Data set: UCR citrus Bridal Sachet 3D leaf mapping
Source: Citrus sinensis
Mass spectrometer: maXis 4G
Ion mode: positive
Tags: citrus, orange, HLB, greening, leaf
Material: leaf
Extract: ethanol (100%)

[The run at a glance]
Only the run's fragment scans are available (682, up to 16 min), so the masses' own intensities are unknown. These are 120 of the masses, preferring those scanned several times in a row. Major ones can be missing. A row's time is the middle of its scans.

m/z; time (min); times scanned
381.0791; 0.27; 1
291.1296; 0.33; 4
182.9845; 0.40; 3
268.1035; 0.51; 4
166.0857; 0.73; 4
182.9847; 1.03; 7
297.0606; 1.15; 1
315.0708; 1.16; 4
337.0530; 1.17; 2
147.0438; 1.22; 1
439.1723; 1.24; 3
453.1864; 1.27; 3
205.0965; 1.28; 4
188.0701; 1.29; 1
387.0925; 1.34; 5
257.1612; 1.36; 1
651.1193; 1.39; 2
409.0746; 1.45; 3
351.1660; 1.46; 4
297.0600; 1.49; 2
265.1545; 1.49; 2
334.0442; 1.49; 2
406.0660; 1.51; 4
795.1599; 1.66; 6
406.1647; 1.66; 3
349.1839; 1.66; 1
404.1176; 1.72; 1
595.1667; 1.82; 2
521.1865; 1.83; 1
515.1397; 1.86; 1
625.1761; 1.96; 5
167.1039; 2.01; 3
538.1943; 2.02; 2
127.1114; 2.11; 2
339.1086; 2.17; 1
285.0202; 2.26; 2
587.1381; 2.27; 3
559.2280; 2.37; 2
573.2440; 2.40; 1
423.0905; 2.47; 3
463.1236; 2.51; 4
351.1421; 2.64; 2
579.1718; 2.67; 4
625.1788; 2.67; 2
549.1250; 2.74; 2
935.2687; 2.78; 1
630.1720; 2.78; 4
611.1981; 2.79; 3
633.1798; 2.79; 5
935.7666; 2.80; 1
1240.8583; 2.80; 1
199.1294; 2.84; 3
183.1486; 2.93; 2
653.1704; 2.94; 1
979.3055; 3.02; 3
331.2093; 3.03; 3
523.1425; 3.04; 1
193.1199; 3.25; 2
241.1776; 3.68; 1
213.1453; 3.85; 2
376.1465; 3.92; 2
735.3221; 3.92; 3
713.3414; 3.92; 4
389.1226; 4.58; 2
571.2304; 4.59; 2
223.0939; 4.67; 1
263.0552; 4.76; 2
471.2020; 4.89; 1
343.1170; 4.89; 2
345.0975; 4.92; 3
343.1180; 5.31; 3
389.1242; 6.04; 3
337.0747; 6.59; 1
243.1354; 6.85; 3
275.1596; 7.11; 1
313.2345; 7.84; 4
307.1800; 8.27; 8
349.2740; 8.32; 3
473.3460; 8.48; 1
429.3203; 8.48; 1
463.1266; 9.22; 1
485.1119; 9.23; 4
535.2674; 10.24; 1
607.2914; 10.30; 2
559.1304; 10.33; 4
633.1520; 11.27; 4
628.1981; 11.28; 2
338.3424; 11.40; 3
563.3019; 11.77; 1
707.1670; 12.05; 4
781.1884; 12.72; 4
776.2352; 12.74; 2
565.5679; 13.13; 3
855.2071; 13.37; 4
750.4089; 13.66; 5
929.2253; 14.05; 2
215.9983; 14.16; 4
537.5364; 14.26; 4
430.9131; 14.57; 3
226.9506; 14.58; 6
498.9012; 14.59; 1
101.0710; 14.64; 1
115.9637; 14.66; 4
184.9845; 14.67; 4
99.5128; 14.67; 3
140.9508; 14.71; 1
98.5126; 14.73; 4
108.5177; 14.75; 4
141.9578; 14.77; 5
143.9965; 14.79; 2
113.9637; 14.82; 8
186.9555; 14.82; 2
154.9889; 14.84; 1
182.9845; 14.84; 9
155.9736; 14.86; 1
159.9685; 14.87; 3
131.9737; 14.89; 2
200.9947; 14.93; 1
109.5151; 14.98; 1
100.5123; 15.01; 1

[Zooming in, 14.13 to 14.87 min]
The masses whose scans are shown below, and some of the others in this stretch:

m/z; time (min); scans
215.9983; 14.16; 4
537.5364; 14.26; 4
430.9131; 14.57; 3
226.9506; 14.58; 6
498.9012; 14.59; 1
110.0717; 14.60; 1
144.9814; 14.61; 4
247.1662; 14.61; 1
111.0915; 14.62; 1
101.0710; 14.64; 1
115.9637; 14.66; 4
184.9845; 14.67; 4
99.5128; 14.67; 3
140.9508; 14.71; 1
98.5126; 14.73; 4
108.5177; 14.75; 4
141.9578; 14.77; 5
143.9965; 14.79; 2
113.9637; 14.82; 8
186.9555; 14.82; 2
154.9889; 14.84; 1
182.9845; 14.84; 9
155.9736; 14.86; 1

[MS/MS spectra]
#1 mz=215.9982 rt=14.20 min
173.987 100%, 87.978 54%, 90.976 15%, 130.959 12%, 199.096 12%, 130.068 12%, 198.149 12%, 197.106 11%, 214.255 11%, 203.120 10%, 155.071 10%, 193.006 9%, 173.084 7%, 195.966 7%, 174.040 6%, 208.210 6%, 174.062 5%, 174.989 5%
Likely inorganic or metal-containing ion. This scan alone may not settle the call. Estimated probability 0.78.

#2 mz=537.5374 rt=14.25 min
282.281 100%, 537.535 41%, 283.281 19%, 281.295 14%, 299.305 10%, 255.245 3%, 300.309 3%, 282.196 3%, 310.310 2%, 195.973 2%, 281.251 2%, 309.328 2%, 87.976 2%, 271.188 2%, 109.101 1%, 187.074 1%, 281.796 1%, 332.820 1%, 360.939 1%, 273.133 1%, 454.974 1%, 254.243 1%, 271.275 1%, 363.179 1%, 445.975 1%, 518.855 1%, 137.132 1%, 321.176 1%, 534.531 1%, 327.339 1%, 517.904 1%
Tentatively N-[2-(hexadecanoylamino)ethyl]hexadecanamide, CCCCCCCCCCCCCCCC(=O)NCCNC(=O)CCCCCCCCCCCCCCC or a related isomer (C34H68N2O2, [M+H]+). Estimated probability 0.66. Likely class: Fatty Acyls.
Peaks: 537.535 C34H69N2O2+ precursor | 299.305 C18H39N2O+ | 282.281 C18H36NO+ | 281.295 C18H37N2+

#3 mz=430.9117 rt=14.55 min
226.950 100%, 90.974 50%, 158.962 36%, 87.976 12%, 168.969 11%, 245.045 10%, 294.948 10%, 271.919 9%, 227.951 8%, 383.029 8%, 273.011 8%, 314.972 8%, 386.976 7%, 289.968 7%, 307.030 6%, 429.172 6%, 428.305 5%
Likely salt cluster ion. Estimated probability 0.80.

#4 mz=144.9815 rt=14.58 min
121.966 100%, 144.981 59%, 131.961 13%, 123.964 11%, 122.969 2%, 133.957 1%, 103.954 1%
Likely inorganic or metal-containing ion. Estimated probability 0.80.

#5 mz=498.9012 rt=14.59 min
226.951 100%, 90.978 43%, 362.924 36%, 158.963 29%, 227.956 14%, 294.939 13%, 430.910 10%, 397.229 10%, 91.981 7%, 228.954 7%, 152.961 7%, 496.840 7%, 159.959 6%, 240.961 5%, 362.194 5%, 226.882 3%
Likely salt cluster ion. Estimated probability 0.80.

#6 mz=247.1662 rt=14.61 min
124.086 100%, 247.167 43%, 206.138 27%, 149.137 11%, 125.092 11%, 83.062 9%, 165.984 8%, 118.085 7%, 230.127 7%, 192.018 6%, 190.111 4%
Composition C12H19N6+; not identified further. This scan alone may not settle the call. Estimated probability 0.96.
Peaks: 247.167 C12H19N6+ precursor | 206.138 C10H16N5+ (loss of C2H3N) | 124.086 C6H10N3+ (loss of C6H9N3) | 83.062 C4H7N2+ (loss of C8H12N4)

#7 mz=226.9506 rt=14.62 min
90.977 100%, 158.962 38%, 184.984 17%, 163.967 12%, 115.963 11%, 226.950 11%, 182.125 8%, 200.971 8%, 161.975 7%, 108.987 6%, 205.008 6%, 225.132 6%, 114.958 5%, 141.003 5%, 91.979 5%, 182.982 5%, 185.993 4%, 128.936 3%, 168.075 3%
Likely salt cluster ion. Estimated probability 0.80.

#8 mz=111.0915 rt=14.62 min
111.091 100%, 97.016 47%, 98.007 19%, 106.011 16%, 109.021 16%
Tentative composition C6H11N2+. This scan alone may not settle the call.

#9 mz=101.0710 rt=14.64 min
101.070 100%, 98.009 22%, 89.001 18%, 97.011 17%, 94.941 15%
Tentative composition C4H9N2O+. This scan alone may not settle the call.

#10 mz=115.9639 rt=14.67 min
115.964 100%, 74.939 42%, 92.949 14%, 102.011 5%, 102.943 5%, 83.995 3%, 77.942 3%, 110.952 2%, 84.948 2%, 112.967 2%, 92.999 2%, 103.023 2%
Likely inorganic or metal-containing ion. This scan alone may not settle the call. Estimated probability 0.78.

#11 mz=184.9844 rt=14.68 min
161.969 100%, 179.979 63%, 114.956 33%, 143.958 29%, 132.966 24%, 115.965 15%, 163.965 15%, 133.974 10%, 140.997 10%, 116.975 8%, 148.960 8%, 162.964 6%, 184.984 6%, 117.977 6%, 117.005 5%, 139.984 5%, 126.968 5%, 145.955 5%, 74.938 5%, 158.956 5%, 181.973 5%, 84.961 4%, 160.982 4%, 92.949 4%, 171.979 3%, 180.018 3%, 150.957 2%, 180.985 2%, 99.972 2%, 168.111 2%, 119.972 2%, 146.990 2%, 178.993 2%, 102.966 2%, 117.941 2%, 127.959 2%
Likely inorganic or metal-containing ion. Estimated probability 0.80.

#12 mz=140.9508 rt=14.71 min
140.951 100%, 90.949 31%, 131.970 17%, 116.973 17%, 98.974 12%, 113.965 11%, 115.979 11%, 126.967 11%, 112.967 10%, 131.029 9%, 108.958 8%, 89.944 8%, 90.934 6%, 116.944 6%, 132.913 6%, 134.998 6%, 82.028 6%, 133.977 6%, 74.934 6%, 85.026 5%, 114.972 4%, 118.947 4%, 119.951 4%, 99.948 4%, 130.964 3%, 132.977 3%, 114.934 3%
Likely inorganic or metal-containing ion. This scan alone may not settle the call. Estimated probability 0.71.

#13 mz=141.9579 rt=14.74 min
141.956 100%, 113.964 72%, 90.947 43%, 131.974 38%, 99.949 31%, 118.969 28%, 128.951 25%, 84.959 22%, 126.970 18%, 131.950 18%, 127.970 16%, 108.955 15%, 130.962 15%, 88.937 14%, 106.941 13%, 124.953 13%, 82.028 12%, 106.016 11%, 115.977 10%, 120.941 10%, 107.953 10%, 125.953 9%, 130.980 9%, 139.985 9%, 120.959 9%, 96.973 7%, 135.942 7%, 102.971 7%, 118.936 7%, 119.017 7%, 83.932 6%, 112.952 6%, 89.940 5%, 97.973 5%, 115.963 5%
Likely inorganic or metal-containing ion. This scan alone may not settle the call. Estimated probability 0.78.

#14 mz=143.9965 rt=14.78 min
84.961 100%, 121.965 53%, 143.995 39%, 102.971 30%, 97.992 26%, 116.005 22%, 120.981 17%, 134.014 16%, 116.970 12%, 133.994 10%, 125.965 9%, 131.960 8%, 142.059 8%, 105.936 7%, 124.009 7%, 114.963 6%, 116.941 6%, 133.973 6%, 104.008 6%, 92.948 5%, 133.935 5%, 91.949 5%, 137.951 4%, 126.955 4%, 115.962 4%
Likely inorganic or metal-containing ion. Estimated probability 0.80.

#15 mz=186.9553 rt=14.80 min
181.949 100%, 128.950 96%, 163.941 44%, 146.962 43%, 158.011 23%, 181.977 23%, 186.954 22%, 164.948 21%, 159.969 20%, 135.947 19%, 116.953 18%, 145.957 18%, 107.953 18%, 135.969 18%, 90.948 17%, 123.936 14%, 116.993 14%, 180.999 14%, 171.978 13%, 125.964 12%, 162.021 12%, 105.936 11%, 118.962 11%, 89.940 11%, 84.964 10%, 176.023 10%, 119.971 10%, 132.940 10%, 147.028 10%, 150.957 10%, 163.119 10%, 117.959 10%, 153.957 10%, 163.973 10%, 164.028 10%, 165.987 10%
Likely inorganic or metal-containing ion. This scan alone may not settle the call. Estimated probability 0.78.

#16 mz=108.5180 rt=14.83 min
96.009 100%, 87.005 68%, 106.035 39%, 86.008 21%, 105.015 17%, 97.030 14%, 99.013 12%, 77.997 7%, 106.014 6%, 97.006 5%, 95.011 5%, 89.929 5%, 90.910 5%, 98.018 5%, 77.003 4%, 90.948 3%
Likely inorganic or metal-containing ion. This scan alone may not settle the call. Estimated probability 0.74.

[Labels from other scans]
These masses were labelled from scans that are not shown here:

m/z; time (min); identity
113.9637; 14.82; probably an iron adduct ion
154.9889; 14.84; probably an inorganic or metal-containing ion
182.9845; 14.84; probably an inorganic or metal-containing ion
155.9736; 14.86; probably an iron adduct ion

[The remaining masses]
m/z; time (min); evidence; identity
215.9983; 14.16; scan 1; probably an inorganic or metal-containing ion
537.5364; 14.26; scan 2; tentatively N-[2-(hexadecanoylamino)ethyl]hexadecanamide or an isomer, C34H68N2O2 [M+H]+, usually a lab contaminant
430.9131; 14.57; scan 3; probably a salt cluster ion
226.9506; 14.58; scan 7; probably a salt cluster ion
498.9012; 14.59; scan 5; probably a salt cluster ion
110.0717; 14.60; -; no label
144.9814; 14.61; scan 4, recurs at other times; probably an inorganic or metal-containing ion (perhaps background, or a peak's tail)
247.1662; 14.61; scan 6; probably C12H19N6+
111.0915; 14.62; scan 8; tentatively C6H11N2+
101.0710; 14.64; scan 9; tentatively C4H9N2O+
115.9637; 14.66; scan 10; probably an inorganic or metal-containing ion
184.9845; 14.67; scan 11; probably an inorganic or metal-containing ion
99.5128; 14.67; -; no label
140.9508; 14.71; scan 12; probably an inorganic or metal-containing ion
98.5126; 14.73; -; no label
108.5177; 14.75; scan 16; probably an inorganic or metal-containing ion
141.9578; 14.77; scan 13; probably an inorganic or metal-containing ion
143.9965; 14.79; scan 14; probably an inorganic or metal-containing ion
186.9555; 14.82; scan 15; probably an inorganic or metal-containing ion